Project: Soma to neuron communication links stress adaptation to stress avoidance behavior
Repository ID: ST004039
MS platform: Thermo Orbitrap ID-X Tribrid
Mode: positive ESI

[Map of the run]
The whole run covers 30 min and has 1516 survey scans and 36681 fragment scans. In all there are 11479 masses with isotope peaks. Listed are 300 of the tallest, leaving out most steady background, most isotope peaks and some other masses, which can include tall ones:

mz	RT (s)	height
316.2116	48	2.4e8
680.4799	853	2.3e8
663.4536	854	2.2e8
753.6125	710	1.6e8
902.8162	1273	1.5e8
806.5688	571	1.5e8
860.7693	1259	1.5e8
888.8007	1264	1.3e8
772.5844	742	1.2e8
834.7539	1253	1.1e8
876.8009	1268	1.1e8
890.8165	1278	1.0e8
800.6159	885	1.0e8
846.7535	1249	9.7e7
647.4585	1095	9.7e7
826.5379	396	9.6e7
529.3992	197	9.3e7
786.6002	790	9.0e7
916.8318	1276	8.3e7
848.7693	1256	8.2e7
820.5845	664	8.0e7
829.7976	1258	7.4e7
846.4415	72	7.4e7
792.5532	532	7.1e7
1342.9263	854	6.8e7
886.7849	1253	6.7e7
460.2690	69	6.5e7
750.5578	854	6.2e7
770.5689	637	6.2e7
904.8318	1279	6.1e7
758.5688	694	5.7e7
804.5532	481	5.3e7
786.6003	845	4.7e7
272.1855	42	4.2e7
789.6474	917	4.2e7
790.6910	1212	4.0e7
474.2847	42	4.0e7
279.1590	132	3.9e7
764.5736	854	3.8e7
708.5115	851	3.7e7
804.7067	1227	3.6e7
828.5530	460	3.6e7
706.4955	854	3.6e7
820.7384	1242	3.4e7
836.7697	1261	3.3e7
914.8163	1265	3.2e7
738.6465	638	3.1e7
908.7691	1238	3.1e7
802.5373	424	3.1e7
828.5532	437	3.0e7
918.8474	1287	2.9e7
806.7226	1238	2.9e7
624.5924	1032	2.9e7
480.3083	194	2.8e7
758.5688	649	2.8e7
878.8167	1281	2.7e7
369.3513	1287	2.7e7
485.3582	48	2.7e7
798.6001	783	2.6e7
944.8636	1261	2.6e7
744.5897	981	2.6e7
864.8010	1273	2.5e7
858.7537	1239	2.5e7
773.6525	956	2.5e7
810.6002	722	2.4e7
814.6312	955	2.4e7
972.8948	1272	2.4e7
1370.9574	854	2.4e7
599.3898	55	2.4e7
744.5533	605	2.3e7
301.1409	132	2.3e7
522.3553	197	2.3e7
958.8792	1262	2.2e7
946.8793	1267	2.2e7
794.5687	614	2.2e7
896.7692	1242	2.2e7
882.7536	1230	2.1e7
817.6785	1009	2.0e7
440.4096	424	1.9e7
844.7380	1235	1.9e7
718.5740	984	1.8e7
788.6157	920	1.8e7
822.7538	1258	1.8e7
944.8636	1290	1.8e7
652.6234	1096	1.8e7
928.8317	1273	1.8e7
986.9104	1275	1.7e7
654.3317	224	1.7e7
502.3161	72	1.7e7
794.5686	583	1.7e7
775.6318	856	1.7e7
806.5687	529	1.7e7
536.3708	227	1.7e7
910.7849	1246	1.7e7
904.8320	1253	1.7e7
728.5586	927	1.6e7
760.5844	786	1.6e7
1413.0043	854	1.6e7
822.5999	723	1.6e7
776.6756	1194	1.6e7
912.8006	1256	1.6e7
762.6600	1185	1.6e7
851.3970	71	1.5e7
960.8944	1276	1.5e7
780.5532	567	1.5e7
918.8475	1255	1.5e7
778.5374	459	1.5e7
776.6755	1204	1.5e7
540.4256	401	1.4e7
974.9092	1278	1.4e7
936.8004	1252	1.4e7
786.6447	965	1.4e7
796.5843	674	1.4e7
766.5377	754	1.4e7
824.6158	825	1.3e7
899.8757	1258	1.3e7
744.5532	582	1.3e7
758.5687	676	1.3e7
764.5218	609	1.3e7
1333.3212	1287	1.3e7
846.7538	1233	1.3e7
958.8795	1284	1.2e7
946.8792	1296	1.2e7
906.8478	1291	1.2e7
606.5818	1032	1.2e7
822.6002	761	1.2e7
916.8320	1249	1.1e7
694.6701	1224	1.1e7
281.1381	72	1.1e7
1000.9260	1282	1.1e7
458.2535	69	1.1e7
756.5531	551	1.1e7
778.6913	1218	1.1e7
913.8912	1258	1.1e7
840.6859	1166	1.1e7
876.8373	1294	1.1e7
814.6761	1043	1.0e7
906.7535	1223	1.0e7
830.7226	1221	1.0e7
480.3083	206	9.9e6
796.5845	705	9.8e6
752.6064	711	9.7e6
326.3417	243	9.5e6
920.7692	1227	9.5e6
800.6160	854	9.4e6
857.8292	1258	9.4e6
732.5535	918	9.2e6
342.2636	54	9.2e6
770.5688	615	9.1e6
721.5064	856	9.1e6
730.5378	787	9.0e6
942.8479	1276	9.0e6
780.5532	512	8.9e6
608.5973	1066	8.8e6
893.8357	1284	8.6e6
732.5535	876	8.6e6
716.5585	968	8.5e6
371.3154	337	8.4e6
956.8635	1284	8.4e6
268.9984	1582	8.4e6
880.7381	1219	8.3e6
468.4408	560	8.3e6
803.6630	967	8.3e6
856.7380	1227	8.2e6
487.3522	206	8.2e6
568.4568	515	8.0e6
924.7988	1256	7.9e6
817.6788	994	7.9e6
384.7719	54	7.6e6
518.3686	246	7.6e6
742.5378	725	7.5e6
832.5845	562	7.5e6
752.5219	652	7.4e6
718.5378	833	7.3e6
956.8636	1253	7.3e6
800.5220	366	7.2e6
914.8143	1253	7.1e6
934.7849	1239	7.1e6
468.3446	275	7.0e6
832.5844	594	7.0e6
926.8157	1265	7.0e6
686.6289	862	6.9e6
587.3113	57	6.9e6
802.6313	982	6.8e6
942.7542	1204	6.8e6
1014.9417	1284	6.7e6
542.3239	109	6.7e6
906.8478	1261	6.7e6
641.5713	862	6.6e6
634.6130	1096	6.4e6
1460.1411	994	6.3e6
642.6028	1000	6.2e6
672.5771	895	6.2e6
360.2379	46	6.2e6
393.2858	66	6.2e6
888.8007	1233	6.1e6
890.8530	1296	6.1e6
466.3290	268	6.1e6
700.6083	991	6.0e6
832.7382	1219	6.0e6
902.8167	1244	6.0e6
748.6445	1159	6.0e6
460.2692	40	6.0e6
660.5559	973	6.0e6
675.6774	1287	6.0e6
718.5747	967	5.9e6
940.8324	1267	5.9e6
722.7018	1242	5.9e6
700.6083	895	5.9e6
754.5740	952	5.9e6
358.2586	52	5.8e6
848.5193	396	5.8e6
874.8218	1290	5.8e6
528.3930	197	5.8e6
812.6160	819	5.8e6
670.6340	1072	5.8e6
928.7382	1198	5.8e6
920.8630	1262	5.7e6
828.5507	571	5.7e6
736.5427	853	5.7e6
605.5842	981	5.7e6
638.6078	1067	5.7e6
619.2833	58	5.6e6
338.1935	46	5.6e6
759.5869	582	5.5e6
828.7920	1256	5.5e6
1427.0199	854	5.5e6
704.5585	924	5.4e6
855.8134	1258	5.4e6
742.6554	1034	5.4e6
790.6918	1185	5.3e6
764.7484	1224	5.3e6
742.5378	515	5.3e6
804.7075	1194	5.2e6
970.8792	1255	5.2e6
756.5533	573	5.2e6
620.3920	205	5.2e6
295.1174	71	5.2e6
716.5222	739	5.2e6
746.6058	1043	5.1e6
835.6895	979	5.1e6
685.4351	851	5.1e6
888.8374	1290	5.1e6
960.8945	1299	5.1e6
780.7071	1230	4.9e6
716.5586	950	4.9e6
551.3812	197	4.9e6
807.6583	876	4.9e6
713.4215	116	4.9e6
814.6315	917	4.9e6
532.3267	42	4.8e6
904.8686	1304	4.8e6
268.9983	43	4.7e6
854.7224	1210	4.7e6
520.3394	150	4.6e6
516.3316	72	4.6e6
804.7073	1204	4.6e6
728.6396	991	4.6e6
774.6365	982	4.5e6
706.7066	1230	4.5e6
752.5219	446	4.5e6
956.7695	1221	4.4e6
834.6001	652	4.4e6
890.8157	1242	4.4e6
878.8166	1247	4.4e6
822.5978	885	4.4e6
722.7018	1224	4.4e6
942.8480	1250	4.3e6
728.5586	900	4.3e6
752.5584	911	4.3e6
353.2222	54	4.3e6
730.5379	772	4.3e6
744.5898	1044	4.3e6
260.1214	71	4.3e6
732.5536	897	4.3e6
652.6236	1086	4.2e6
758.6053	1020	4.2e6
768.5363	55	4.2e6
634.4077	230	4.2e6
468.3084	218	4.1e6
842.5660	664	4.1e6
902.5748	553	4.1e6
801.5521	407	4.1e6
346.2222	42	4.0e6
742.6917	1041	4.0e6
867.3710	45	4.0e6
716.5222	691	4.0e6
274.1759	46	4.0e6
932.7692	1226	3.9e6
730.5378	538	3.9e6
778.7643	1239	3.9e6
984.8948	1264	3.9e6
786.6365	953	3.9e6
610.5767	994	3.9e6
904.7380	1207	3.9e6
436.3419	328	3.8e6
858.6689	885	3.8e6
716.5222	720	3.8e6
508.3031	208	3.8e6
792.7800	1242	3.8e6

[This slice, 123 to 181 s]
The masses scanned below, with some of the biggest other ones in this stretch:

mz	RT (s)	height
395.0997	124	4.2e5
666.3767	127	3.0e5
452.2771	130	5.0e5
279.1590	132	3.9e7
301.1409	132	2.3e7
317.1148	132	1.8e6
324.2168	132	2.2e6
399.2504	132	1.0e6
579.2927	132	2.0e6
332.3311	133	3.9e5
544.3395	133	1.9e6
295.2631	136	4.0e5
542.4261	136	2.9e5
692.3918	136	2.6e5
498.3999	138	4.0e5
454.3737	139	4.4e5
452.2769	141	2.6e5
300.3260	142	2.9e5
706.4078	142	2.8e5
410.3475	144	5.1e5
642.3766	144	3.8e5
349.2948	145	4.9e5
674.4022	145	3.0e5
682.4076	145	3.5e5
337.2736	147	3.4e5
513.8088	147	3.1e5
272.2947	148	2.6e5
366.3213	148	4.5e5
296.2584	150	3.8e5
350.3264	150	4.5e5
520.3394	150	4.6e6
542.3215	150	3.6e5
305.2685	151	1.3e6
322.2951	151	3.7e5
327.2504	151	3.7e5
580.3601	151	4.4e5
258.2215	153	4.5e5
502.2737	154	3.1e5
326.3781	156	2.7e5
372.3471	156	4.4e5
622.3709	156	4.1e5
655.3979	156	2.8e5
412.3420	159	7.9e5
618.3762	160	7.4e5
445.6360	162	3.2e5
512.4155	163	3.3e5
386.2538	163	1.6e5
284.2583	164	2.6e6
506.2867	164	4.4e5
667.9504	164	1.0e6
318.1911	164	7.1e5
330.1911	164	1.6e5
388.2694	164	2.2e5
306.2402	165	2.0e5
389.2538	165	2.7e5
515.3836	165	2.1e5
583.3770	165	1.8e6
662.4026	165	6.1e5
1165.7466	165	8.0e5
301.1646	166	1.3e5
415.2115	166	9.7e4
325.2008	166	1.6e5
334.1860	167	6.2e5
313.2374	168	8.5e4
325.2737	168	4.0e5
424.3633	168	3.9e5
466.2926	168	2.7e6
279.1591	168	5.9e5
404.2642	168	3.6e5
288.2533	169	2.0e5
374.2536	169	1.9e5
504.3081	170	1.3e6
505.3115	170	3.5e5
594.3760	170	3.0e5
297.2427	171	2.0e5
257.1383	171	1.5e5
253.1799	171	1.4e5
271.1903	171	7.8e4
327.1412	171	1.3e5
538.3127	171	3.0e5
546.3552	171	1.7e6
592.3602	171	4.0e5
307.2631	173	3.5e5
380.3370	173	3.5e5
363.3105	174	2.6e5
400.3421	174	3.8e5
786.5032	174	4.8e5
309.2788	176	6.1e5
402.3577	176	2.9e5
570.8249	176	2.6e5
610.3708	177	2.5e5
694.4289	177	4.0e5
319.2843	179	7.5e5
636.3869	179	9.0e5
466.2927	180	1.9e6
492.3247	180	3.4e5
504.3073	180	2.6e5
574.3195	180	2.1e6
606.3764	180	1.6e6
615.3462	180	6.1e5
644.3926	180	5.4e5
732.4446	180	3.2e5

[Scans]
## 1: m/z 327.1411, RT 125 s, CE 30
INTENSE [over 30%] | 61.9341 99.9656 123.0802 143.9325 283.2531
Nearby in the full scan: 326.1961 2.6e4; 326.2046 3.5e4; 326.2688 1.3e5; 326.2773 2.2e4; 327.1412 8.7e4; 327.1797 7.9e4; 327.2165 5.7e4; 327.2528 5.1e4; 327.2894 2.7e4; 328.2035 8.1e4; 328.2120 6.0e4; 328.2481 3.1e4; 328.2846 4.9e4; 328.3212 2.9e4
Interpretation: Ion formula probably C14H24NaO7+. Another ion of the same compound would help confirm this. Some main peaks are unassigned, so the spectrum may be mixed. The spectrum may be mixed.

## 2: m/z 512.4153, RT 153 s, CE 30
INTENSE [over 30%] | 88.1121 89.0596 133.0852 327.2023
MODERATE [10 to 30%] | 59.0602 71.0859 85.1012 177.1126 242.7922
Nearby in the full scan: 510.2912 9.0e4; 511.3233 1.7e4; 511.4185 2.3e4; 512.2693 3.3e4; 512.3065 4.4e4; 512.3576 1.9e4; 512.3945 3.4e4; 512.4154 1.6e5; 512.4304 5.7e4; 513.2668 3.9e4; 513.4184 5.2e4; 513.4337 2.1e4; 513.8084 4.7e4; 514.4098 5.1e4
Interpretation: The ion is C26H58NO8+. Estimated probability 0.99. Class: Organooxygen compounds.
Peak assignments: m/z 177.1126 C8H17O4+ | m/z 133.0852 C6H13O3+ | m/z 89.0596 C4H9O2+ | m/z 85.1012 C6H13+ | m/z 71.0859 C5H11+

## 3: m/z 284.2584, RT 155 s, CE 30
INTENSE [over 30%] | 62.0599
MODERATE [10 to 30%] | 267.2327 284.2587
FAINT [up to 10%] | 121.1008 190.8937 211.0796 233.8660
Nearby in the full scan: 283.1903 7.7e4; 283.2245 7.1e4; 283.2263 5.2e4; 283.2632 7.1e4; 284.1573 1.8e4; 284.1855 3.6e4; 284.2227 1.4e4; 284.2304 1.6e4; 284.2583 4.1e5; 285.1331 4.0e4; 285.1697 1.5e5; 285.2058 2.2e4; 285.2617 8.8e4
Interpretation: [M+H]+ of NAE 15:1, C17H33NO2 (rule-based lipid annotation).
Peak assignments: m/z 284.2587 C17H34NO2+ precursor | m/z 121.1008 C9H13+ | m/z 62.0599 C2H8NO+

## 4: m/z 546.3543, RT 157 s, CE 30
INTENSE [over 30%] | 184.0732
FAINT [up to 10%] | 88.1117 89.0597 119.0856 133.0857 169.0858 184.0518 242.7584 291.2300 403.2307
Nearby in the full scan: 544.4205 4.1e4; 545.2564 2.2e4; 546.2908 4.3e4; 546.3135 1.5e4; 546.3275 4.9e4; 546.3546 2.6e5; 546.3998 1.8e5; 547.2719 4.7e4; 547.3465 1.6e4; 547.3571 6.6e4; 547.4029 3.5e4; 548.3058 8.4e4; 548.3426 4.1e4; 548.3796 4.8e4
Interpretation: The ion is C28H53NO7P+. Estimated probability 0.99. Class: Glycerophospholipids.
Peak assignments: m/z 184.0732 C5H15NO4P+ | m/z 119.0856 C9H11+

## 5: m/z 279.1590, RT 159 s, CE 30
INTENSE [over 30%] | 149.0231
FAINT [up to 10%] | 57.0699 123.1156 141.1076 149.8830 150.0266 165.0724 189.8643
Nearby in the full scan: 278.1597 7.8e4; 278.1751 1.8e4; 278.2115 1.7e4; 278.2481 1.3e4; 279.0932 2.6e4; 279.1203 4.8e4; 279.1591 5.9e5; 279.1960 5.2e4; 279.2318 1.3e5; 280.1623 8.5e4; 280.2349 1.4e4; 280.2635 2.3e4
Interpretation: [M+H]+ of C16H22O4; a weak lead is Dibutyl phthalate, CCCCOC(=O)c1ccccc1C(=O)OCCCC or something close to it. Estimated probability 0.55. Class: Benzene and substituted derivatives.
Peak assignments: m/z 149.0231 C8H5O3+

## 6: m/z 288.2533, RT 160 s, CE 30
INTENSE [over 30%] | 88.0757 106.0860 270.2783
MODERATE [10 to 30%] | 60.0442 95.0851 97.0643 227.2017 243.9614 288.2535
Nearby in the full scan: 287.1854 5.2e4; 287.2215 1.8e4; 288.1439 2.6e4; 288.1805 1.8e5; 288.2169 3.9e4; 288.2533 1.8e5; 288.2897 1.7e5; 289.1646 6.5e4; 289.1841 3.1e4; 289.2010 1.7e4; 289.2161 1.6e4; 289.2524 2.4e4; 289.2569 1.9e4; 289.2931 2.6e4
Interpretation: Likely Lauryl diethanolamide, CCCCCCCCCCCC(=O)N(CCO)CCO or a close isomer (C16H33NO3, [M+H]+). Estimated probability 0.74. Class: Fatty Acyls. The spectrum may be mixed.
Peak assignments: m/z 288.2535 C16H34NO3+ precursor | m/z 106.0860 C4H12NO2+ | m/z 97.0643 C6H9O+ | m/z 95.0851 C7H11+ | m/z 88.0757 C4H10NO+ | m/z 60.0442 C2H6NO+

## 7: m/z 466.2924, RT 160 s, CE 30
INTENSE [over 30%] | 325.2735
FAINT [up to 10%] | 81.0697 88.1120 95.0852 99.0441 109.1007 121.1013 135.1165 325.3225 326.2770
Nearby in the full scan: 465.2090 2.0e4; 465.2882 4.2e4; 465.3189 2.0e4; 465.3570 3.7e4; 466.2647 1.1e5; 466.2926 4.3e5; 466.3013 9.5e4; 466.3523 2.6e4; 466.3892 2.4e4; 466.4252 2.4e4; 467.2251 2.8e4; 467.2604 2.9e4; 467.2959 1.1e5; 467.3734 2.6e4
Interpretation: LPE 17:1, C22H44NO7P, [M+H]+; lysophosphatidylethanolamine by its class-specific fragments. Double-bond position and branching are not determined.
Peak assignments: m/z 325.2735 C20H37O3+ | m/z 121.1013 C9H13+ | m/z 88.1120 C5H14N+

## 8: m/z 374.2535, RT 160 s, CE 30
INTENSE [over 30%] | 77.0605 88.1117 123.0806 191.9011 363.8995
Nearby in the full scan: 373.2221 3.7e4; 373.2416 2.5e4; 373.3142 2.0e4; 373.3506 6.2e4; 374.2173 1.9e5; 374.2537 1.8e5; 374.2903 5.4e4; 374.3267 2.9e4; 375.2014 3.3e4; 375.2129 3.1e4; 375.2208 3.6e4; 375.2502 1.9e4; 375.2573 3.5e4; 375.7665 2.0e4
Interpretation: Ion formula probably C19H36NO6+. Estimated probability 0.66. The spectrum may be mixed.
Peak assignments: m/z 123.0806 C8H11O+ | m/z 88.1117 C5H14N+ | m/z 77.0605 C3H9O2+

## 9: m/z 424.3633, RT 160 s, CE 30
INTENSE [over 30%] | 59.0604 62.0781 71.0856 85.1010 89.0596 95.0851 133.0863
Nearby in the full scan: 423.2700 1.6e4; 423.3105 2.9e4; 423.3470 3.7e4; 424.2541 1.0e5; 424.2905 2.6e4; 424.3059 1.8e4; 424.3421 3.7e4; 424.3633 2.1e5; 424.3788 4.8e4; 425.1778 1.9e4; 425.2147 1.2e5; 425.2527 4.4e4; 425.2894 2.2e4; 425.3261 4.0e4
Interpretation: [M+NH4]+ of C22H46O6; a weak lead is Laureth-5, CCCCCCCCCCCCOCCOCCOCCOCCOCCO or something close to it. Estimated probability 0.68. Class: Organooxygen compounds. The spectrum may be mixed.
Peak assignments: m/z 95.0851 C7H11+ | m/z 85.1010 C6H13+ | m/z 71.0856 C5H11+

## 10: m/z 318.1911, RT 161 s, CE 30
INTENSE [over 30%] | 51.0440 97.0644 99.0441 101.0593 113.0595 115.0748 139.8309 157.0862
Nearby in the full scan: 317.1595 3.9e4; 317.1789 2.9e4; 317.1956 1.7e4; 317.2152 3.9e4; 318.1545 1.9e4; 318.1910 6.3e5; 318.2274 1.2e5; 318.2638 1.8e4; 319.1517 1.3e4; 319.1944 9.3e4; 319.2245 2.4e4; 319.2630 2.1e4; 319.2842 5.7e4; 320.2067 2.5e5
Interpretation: Ion C15H28NO6+, likely [M+NH4]+ of C15H24O6; structure open. Estimated probability 0.89.
Peak assignments: m/z 157.0862 C8H13O3+ | m/z 115.0748 C6H11O2+ | m/z 113.0595 C6H9O2+ | m/z 101.0593 C5H9O2+ | m/z 99.0441 C5H7O2+ | m/z 97.0644 C6H9O+

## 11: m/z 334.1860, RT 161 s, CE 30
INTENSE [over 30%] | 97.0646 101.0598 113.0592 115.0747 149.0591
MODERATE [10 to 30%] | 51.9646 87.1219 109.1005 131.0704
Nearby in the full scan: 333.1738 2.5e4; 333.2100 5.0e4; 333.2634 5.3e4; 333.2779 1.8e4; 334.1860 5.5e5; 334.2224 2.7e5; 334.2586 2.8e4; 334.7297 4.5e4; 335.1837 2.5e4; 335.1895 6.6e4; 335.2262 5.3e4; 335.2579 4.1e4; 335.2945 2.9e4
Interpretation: The ion is C15H28NO7+. Estimated probability 0.97.
Peak assignments: m/z 149.0591 C9H9O2+ | m/z 131.0704 C6H11O3+ | m/z 115.0747 C6H11O2+ | m/z 113.0592 C6H9O2+ | m/z 109.1005 C8H13+ | m/z 101.0598 C5H9O2+ | m/z 97.0646 C6H9O+

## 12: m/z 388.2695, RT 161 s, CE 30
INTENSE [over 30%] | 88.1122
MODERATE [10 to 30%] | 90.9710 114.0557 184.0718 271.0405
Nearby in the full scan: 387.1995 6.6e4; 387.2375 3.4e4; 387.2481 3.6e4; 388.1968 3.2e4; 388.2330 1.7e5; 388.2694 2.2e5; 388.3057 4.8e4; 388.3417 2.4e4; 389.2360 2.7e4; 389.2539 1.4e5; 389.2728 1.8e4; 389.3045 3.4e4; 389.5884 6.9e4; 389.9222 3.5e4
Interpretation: Ion formula probably C20H38NO6+. This scan alone may not settle the call. Estimated probability 0.88. The spectrum may be mixed.
Peak assignments: m/z 114.0557 C5H8NO2+ | m/z 88.1122 C5H14N+

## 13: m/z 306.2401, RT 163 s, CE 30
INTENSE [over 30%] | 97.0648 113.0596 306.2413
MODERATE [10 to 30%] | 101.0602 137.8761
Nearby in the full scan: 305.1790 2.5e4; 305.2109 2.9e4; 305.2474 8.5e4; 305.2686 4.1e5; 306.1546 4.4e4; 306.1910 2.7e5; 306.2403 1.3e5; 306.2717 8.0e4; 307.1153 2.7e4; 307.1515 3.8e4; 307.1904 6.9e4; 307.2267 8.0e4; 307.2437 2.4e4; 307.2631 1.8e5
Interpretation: Elutes with scan 3, and together they fit one molecule, C17H33NO2, as [M+H]+ there and [M+Na]+ here. That would make the ion C17H33NNaO2+.
Peak assignments: m/z 306.2413 C17H33NNaO2+ precursor | m/z 113.0596 C6H9O2+ | m/z 101.0602 C5H9O2+ | m/z 97.0648 C6H9O+

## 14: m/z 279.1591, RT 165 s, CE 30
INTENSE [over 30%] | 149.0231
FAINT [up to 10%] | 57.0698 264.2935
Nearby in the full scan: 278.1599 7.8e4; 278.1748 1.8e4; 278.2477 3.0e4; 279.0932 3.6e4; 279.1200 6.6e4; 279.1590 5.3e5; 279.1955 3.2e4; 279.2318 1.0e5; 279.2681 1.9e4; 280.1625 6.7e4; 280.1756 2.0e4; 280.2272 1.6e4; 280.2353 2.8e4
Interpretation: The ion is C16H23O4+. Estimated probability 0.99. Class: Benzene and substituted derivatives.
Peak assignments: m/z 149.0231 C8H5O3+
Ranked candidates for C16H22O4 [M+H]+: Dibutyl phthalate, CCCCOC(=O)c1ccccc1C(=O)OCCCC, p=26% | Diisobutyl phthalate, CC(C)COC(=O)c1ccccc1C(=O)OCC(C)C, p=12% | Octyl hydrogen phthalate, CCCCCCCCOC(=O)c1ccccc1C(=O)O, p=9% | MEHP, CCCCC(CC)COC(=O)c1ccccc1C(=O)O, p=5% | something else, p=48%

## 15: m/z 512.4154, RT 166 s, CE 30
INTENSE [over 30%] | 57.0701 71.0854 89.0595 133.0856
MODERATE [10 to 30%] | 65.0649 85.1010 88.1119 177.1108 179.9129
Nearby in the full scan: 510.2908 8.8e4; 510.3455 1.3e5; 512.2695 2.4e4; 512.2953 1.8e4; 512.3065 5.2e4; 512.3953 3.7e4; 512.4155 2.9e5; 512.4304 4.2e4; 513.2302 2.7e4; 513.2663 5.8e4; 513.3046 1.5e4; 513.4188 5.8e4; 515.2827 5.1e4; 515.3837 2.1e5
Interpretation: The ion is C26H58NO8+. Estimated probability 1.00. Class: Organooxygen compounds.
Peak assignments: m/z 133.0856 C6H13O3+ | m/z 89.0595 C4H9O2+ | m/z 85.1010 C6H13+ | m/z 71.0854 C5H11+ | m/z 57.0701 C4H9+

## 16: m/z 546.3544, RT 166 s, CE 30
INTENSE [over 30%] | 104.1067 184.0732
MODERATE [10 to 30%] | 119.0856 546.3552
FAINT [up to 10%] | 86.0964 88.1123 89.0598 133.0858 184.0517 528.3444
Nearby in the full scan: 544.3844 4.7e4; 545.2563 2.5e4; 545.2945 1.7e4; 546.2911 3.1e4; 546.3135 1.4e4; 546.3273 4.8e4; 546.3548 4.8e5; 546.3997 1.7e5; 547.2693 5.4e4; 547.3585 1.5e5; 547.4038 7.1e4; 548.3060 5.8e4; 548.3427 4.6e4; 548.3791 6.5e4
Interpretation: Lipid: LPC 20:3 (C28H52NO7P, [M+H]+).
Peak assignments: m/z 546.3552 C28H53NO7P+ precursor | m/z 528.3444 C28H51NO6P+ (loss of H2O) | m/z 184.0732 C5H15NO4P+ | m/z 119.0856 C9H11+ | m/z 104.1067 C5H14NO+ | m/z 86.0964 C5H12N+

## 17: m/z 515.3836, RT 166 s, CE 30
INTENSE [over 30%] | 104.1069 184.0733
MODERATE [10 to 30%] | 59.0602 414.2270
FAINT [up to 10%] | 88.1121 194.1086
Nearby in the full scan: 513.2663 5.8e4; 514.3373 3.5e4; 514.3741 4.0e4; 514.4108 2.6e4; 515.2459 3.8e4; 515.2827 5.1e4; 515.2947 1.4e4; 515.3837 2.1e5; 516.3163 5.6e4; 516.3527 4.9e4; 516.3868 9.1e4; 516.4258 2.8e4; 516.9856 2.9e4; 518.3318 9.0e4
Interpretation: Fragments with one fitting formula: 104.1069 C5H14NO+, 88.1121 C5H14N+, 59.0602 C2H7N2+. Often a marker: 104.1069 (choline); isomers are possible.

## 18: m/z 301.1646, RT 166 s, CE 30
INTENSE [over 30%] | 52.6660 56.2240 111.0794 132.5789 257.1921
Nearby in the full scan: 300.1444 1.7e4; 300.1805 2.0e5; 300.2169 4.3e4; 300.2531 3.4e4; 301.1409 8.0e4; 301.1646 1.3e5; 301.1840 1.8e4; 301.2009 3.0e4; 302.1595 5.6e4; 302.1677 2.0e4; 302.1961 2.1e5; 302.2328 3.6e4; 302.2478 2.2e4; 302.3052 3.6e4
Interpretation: Ion formula probably C15H25O6+. Another ion of the same compound would help confirm this. Some main peaks are unassigned, so the spectrum may be mixed. The spectrum may be mixed.

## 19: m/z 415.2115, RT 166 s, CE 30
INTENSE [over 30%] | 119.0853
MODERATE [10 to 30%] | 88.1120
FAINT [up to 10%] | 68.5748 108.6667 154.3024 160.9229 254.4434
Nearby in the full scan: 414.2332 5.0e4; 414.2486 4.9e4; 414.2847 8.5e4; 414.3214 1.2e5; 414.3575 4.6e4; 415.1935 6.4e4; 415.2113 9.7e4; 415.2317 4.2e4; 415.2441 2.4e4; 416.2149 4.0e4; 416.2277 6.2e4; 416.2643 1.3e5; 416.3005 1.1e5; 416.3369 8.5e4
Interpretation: Ion formula probably C24H31O6+. Estimated probability 0.74. The spectrum may be mixed.
Peak assignments: m/z 119.0853 C9H11+
Ranked candidates: Schizandrin, COc1cc2c(c(OC)c1OC)-c1c(cc(OC)c(OC)c1OC)CC(C)(O)C(C)C2 as [M+H-H2O]+, p=26% | Dimethyldibenzylidene sorbitol, Cc1ccc(C2OC3COC(c4ccc(C)c(C)c4)OC3C(C(O)CO)O2)cc1C as [M+H]+, p=4% | CCc1ccc(C2OC3COC(c4ccc(CC)cc4)OC3C(C(O)CO)O2)cc1 as [M+H]+, p=3% | something else, p=67%

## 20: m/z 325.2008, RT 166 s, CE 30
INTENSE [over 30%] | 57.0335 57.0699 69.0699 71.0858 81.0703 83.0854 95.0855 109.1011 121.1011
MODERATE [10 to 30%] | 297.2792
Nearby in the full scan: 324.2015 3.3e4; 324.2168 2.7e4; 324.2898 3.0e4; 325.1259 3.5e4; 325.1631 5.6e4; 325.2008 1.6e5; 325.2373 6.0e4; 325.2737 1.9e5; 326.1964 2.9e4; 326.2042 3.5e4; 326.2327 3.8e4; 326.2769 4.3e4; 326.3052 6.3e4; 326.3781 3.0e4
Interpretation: Ion formula probably C18H29O5+. Estimated probability 0.87. The spectrum may be mixed.
Peak assignments: m/z 121.1011 C9H13+ | m/z 109.1011 C8H13+ | m/z 95.0855 C7H11+ | m/z 83.0854 C6H11+ | m/z 81.0703 C6H9+ | m/z 71.0858 C5H11+ | m/z 69.0699 C5H9+ | m/z 57.0699 C4H9+ | m/z 57.0335 C3H5O+
Ranked candidates for C18H28O5 [M+H]+: Hymeglusin, CC(=CC(=O)O)C=C(C)CC(C)CCCCC1OC(=O)C1CO, p=14% | something else, p=86%

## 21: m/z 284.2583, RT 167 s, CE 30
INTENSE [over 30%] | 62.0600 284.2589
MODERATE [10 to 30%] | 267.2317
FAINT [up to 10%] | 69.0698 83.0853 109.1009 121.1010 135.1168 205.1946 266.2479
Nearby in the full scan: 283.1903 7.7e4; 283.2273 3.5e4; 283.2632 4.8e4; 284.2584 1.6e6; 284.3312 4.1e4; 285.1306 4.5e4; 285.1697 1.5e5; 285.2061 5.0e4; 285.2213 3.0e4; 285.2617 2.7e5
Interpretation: Lipid: NAE 15:1 (C17H33NO2, [M+H]+).
Peak assignments: m/z 284.2589 C17H34NO2+ precursor | m/z 267.2317 C17H31O2+ (loss of NH3) | m/z 266.2479 C17H32NO+ (loss of H2O) | m/z 205.1946 C15H25+ | m/z 135.1168 C10H15+ | m/z 121.1010 C9H13+ | m/z 69.0698 C5H9+ | m/z 62.0600 C2H8NO+

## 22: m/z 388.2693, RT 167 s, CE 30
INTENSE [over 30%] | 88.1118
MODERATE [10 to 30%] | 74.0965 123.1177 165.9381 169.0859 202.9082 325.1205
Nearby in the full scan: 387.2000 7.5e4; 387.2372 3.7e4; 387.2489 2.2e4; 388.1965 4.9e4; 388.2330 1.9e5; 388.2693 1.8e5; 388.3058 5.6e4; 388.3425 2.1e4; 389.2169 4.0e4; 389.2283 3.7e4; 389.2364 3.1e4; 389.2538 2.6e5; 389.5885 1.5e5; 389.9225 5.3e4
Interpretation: Ion formula probably C20H38NO6+. Estimated probability 0.66. The spectrum may be mixed.
Peak assignments: m/z 169.0859 C9H13O3+ | m/z 88.1118 C5H14N+ | m/z 74.0965 C4H12N+

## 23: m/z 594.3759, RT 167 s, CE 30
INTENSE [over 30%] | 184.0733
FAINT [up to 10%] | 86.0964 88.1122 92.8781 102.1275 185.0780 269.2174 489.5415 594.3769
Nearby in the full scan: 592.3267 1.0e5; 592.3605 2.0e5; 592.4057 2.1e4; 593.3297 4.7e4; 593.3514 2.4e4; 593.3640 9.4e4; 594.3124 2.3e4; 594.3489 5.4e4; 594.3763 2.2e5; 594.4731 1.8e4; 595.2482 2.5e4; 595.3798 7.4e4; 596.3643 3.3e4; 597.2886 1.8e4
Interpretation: Tentatively the lipid PC 21:1;O (C29H56NO9P, [M+H]+). Estimated probability 0.54.
Peak assignments: m/z 594.3769 C29H57NO9P+ precursor | m/z 184.0733 C5H15NO4P+ | m/z 86.0964 C5H12N+

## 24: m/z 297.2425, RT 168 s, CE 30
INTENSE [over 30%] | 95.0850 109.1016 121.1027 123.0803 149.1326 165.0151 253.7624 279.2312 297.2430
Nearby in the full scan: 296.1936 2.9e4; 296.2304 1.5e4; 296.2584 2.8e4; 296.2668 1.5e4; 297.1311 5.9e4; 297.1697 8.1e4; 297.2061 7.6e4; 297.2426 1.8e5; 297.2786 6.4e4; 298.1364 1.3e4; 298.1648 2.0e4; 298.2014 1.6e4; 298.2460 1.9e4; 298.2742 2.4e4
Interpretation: The ion is C18H33O3+. Estimated probability 1.00.
Peak assignments: m/z 297.2430 C18H33O3+ precursor | m/z 279.2312 C18H31O2+ (loss of H2O) | m/z 149.1326 C11H17+ | m/z 123.0803 C8H11O+ | m/z 109.1016 C8H13+ | m/z 95.0850 C7H11+

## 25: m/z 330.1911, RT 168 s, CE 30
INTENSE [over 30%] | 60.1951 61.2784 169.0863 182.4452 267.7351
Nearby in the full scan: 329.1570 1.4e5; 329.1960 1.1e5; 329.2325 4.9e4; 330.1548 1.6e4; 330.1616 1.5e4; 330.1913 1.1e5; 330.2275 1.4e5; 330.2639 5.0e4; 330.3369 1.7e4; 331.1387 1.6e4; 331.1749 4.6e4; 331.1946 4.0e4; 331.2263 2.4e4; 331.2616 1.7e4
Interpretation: Ion formula probably C16H28NO6+. This scan alone may not settle the call. Some main peaks are unassigned, so the spectrum may be mixed. The spectrum may be mixed.

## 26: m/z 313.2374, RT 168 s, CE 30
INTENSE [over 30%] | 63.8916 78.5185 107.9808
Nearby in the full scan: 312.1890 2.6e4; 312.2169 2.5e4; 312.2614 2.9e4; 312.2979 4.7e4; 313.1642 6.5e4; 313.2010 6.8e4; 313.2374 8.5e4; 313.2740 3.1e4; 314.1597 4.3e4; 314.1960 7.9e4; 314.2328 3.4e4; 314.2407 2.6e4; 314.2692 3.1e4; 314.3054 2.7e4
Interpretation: The ion is C18H33O4+. This scan alone may not settle the call. Some main peaks are unassigned, so the spectrum may be mixed. The spectrum may be mixed.

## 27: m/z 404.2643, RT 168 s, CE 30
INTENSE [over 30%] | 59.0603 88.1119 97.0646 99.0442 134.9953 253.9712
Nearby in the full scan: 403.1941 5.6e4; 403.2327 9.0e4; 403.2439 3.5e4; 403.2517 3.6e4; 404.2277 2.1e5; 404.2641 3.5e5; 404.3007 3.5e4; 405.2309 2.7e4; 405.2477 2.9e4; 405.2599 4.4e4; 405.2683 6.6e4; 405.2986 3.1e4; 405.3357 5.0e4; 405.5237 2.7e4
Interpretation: Ion formula probably C20H38NO7+. This scan alone may not settle the call. Estimated probability 0.88.
Peak assignments: m/z 99.0442 C5H7O2+ | m/z 97.0646 C6H9O+ | m/z 88.1119 C5H14N+

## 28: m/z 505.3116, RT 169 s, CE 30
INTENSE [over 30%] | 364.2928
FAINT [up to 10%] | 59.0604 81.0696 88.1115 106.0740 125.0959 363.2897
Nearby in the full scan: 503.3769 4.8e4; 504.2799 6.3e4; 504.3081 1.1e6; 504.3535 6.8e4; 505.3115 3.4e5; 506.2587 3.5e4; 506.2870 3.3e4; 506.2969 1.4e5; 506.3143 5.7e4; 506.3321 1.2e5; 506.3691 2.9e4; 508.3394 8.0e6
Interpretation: Ion formula probably C25H47NO7P+. What was isolated is the M+1 isotope of that ion.

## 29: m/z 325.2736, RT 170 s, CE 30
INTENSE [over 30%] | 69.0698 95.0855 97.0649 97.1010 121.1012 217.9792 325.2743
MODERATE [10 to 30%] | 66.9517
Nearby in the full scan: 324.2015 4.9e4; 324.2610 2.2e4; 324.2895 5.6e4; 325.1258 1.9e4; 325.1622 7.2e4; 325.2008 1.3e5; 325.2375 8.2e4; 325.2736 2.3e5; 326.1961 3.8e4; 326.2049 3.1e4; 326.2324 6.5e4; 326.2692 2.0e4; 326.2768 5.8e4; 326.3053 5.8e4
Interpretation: Ion formula probably C20H37O3+. Estimated probability 0.81. The spectrum may be mixed.
Peak assignments: m/z 325.2743 C20H37O3+ precursor | m/z 121.1012 C9H13+ | m/z 97.1010 C7H13+ | m/z 97.0649 C6H9O+ | m/z 95.0855 C7H11+ | m/z 69.0698 C5H9+

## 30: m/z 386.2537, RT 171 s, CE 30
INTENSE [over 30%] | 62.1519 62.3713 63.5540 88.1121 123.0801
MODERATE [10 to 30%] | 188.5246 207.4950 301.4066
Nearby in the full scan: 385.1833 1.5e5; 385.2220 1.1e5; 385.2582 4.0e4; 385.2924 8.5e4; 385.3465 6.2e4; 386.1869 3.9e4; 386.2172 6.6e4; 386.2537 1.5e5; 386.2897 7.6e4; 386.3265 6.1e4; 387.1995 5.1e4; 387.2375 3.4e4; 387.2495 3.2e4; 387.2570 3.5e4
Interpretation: Ion formula probably C20H36NO6+. The spectrum may be mixed.

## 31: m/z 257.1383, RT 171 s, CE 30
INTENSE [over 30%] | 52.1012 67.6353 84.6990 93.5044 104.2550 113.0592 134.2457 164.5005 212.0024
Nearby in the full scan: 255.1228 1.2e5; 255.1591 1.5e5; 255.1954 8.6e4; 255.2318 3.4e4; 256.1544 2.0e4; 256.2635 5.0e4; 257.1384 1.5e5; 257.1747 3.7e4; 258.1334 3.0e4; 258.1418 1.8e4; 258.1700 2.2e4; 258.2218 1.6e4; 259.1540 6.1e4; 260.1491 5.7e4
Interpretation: The ion is C13H21O5+. Another ion of the same compound would help confirm this. Some main peaks are unassigned, so the spectrum may be mixed.

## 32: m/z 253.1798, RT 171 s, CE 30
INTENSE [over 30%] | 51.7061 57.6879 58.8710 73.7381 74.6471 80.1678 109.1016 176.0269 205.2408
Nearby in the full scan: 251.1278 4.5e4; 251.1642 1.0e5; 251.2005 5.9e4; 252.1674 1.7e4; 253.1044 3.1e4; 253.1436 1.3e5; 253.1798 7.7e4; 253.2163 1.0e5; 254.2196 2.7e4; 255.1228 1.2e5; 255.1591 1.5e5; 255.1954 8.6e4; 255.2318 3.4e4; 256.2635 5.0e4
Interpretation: Ion formula probably C15H25O3+. Some main peaks are unassigned, so the spectrum may be mixed. The spectrum may be mixed.

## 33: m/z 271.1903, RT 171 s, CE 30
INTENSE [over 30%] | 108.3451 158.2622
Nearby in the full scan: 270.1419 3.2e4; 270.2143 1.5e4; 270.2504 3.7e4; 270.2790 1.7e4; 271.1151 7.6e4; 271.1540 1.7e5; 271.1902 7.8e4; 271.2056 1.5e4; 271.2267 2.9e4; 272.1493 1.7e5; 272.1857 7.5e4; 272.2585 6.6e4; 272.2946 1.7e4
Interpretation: Ion formula probably C15H27O4+. This scan alone may not settle the call. Some main peaks are unassigned, so the spectrum may be mixed. The spectrum may be mixed.

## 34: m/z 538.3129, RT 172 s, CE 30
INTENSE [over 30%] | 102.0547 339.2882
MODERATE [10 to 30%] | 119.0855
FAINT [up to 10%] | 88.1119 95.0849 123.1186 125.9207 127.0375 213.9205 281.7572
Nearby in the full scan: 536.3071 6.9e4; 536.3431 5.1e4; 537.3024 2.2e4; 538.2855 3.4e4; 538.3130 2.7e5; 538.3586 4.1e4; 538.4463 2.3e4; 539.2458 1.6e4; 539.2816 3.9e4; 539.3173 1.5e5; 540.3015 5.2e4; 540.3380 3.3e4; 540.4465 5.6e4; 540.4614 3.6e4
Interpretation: Fragments with one fitting formula: 119.0855 C9H11+, 102.0547 C4H8NO2+, 95.0849 C7H11+, 88.1119 C5H14N+.

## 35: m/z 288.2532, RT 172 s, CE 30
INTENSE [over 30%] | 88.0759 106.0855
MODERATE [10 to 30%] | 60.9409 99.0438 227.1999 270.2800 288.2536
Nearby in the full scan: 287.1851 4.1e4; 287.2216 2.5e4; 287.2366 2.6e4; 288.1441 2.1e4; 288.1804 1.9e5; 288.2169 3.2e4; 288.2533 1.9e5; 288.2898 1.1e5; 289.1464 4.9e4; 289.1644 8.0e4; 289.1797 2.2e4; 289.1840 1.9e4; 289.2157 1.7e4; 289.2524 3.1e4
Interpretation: Lauryl diethanolamide, CCCCCCCCCCCC(=O)N(CCO)CCO or a close isomer (C16H33NO3, [M+H]+). Estimated probability 0.96. Class: Fatty Acyls.
Peak assignments: m/z 288.2536 C16H34NO3+ precursor | m/z 227.1999 C14H27O2+ (loss of C2H7NO) | m/z 106.0855 C4H12NO2+ | m/z 99.0438 C5H7O2+ | m/z 88.0759 C4H10NO+
Ranked candidates for C16H33NO3 [M+H]+: Lauryl diethanolamide, CCCCCCCCCCCC(=O)N(CCO)CCO, p=15% | something else, p=85%

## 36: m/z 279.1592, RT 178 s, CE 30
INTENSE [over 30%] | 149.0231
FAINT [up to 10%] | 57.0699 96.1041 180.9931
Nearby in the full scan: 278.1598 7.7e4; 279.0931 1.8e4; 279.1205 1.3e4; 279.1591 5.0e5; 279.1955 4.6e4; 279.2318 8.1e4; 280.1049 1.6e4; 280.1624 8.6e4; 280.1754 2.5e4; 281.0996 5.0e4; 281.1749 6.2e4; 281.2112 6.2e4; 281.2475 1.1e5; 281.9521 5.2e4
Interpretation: Ion C16H23O4+, likely [M+H]+ of C16H22O4; structure open. Estimated probability 0.73. Class: Benzene and substituted derivatives.
Peak assignments: m/z 149.0231 C8H5O3+
Ranked candidates for C16H22O4 [M+H]+: Diisobutyl phthalate, CC(C)COC(=O)c1ccccc1C(=O)OCC(C)C, p=26% | Dibutyl phthalate, CCCCOC(=O)c1ccccc1C(=O)OCCCC, p=11% | something else, p=63%

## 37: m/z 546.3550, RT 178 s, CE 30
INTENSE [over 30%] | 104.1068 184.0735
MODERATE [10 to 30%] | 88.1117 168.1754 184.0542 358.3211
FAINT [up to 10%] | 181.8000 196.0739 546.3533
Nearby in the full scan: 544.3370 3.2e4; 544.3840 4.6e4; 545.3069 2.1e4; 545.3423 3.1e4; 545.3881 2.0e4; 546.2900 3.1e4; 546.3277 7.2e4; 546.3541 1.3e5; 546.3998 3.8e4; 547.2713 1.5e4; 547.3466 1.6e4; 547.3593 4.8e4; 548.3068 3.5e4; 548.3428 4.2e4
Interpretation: Ion formula probably C28H53NO7P+. Estimated probability 0.90. Class: Glycerophospholipids. The spectrum may be mixed.
Peak assignments: m/z 546.3533 C28H53NO7P+ precursor | m/z 196.0739 C6H15NO4P+ | m/z 184.0735 C5H15NO4P+ | m/z 104.1068 C5H14NO+ | m/z 88.1117 C5H14N+

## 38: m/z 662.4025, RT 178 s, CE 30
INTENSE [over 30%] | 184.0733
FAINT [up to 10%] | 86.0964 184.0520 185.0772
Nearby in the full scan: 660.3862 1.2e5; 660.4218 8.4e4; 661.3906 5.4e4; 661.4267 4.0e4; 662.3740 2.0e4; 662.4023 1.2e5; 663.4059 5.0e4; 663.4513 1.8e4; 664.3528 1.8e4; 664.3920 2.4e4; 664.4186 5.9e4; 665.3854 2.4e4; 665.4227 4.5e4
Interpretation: Ion C33H61NO10P+, likely [M+H]+ of C33H60NO10P; structure open. Estimated probability 0.90. Class: Glycerophospholipids.
Peak assignments: m/z 184.0733 C5H15NO4P+

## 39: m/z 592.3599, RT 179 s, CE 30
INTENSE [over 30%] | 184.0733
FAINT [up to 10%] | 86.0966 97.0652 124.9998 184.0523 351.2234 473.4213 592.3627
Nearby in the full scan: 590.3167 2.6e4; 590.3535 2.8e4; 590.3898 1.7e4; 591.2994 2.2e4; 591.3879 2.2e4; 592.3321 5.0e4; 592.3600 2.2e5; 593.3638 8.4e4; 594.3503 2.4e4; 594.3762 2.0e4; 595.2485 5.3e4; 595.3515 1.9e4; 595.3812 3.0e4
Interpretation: Ion formula probably C29H55NO9P+. This scan alone may not settle the call. Estimated probability 0.70.
Peak assignments: m/z 592.3627 C29H55NO9P+ precursor | m/z 184.0733 C5H15NO4P+

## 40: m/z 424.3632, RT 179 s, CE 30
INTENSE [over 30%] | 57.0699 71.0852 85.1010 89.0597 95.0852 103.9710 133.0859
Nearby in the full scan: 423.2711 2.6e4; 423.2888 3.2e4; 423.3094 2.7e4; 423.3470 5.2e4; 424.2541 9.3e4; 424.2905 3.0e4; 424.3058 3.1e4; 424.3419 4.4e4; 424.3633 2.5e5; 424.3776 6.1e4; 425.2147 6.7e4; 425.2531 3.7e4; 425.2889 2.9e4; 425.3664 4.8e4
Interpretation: Likely Laureth-5, CCCCCCCCCCCCOCCOCCOCCOCCOCCO or a close isomer (C22H46O6, [M+NH4]+). Estimated probability 0.71. Class: Organooxygen compounds. The spectrum may be mixed.
Peak assignments: m/z 95.0852 C7H11+ | m/z 85.1010 C6H13+ | m/z 71.0852 C5H11+ | m/z 57.0699 C4H9+

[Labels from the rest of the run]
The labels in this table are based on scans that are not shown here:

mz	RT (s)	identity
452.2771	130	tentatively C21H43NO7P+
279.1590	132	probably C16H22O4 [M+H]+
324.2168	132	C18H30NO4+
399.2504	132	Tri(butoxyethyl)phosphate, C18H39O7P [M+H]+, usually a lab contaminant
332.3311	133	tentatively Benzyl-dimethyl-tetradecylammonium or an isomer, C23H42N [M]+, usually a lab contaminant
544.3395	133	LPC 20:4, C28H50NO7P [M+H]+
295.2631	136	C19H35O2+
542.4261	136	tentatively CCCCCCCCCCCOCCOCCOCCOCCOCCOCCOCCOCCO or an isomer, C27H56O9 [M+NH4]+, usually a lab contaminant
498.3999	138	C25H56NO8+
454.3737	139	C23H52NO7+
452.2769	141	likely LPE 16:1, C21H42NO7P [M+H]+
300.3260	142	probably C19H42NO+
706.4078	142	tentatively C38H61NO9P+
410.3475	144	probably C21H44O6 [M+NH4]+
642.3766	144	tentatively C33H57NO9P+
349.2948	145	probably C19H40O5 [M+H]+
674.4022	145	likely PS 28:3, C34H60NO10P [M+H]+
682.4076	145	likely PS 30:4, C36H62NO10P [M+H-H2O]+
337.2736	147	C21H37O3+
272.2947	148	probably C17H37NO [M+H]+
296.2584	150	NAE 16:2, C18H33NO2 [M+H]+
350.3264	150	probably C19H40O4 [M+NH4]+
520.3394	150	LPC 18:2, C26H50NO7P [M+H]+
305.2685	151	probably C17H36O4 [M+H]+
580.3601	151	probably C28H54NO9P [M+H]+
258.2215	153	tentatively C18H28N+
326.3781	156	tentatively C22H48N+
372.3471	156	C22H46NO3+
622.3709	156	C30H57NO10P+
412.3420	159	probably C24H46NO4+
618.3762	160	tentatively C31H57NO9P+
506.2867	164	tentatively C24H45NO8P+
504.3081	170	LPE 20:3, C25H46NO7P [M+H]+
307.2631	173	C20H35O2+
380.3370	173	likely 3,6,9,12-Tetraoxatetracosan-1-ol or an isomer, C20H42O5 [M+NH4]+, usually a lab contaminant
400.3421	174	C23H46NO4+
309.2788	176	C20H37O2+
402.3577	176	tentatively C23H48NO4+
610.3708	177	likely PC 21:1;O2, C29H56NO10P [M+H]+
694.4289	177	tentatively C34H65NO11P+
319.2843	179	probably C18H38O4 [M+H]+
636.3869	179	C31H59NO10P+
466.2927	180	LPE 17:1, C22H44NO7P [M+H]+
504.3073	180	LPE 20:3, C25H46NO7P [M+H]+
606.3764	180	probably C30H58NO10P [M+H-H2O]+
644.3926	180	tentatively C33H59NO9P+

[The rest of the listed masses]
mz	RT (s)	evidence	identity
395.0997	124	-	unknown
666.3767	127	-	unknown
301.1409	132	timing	probably [M+Na]+ of the molecule that gives 279.1590 (C16H22O4)
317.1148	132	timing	probably [M+K]+ of the molecule that gives 279.1590 (C16H22O4)
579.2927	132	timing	probably [2M+Na]+ of the molecule that gives 279.1590 (C16H22O4)
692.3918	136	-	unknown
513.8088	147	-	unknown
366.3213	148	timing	probably [M+NH4]+ of the molecule that gives 349.2948 (C19H40O5)
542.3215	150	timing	probably [M+Na]+ of the molecule that gives 520.3394 (LPC 18:2)
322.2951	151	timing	probably [M+NH4]+ of the molecule that gives 305.2685 (C17H36O4)
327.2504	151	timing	probably [M+Na]+ of the molecule that gives 305.2685 (C17H36O4)
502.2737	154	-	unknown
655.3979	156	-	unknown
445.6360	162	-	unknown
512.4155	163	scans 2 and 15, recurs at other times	C26H58NO8+ (perhaps background, or a peak's tail)
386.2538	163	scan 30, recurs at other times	tentatively C20H36NO6+ (the spectrum may be mixed) (perhaps background, or a peak's tail)
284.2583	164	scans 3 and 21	NAE 15:1, C17H33NO2 [M+H]+
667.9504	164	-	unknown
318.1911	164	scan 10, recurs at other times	probably C15H24O6 [M+NH4]+ (perhaps background, or a peak's tail)
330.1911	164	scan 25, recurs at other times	tentatively C16H28NO6+ (the spectrum may be mixed) (perhaps background, or a peak's tail)
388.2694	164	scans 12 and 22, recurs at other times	tentatively C20H38NO6+ (the spectrum may be mixed) (perhaps background, or a peak's tail)
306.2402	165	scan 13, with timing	probably [M+Na]+ of the molecule that gives 284.2583 (NAE 15:1)
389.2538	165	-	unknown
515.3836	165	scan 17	unknown
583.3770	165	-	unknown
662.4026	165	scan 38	probably C33H60NO10P [M+H]+
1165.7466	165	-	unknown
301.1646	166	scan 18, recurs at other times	tentatively C15H25O6+ (the spectrum may be mixed) (perhaps background, or a peak's tail)
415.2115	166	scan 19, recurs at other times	tentatively C24H31O6+ (the spectrum may be mixed) (perhaps background, or a peak's tail)
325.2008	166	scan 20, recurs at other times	tentatively C18H29O5+ (the spectrum may be mixed) (perhaps background, or a peak's tail)
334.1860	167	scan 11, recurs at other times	C15H28NO7+ (perhaps background, or a peak's tail)
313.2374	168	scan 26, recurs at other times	probably C18H33O4+ (the spectrum may be mixed) (perhaps background, or a peak's tail)
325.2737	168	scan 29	tentatively C20H37O3+ (the spectrum may be mixed)
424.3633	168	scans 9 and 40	likely Laureth-5 or an isomer, C22H46O6 [M+NH4]+ (the spectrum may be mixed), usually a lab contaminant
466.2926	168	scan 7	LPE 17:1, C22H44NO7P [M+H]+
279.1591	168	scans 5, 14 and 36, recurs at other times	tentatively Dibutyl phthalate or an isomer, C16H22O4 [M+H]+, usually a lab contaminant (perhaps background, or a peak's tail)
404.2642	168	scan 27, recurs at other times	tentatively C20H38NO7+ (perhaps background, or a peak's tail)
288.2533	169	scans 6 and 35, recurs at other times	likely Lauryl diethanolamide or an isomer, C16H33NO3 [M+H]+ (the spectrum may be mixed), usually a lab contaminant (perhaps background, or a peak's tail)
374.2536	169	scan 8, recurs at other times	tentatively C19H36NO6+ (the spectrum may be mixed) (perhaps background, or a peak's tail)
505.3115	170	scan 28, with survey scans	probably an isotope peak of 504.3081
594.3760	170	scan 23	tentatively PC 21:1;O, C29H56NO9P [M+H]+
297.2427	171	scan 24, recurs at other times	C18H33O3+ (perhaps background, or a peak's tail)
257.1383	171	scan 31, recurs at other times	probably C13H21O5+ (the spectrum may be mixed) (perhaps background, or a peak's tail)
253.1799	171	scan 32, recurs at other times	tentatively C15H25O3+ (the spectrum may be mixed) (perhaps background, or a peak's tail)
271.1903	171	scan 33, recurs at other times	tentatively C15H27O4+ (the spectrum may be mixed) (perhaps background, or a peak's tail)
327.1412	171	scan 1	tentatively C14H24NaO7+ (the spectrum may be mixed)
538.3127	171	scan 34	unknown
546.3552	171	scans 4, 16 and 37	LPC 20:3, C28H52NO7P [M+H]+
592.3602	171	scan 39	tentatively C29H55NO9P+
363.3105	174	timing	probably [M+H]+ of the molecule that gives 380.3370 (likely 3,6,9,12-Tetraoxatetracosan-1-ol or an isomer), usually a lab contaminant
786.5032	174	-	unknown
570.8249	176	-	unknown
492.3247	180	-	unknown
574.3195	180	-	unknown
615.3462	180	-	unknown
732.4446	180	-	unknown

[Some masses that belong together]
- At 132 s, 4 masses probably come from one molecule, C16H22O4: 279.1590 [M+H]+, 301.1409 [M+Na]+, 317.1148 [M+K]+ and 579.2927 [2M+Na]+.
- At 145 s, 2 masses probably come from one molecule, C19H40O5: 349.2948 [M+H]+ and 366.3213 [M+NH4]+.
- At 150 s, 2 masses probably come from one molecule, LPC 18:2 (C26H50NO7P): 520.3394 [M+H]+ and 542.3215 [M+Na]+.
- At 151 s, 3 masses probably come from one molecule, C17H36O4: 305.2685 [M+H]+, 327.2504 [M+Na]+ and 322.2951 [M+NH4]+.
- At 164 s, 2 masses probably come from one molecule, NAE 15:1 (C17H33NO2): 284.2583 [M+H]+ and 306.2402 [M+Na]+.
- At 173 s, 2 masses probably come from one molecule, likely 3,6,9,12-Tetraoxatetracosan-1-ol or an isomer (C20H42O5), usually a lab contaminant: 380.3370 [M+NH4]+ and 363.3105 [M+H]+.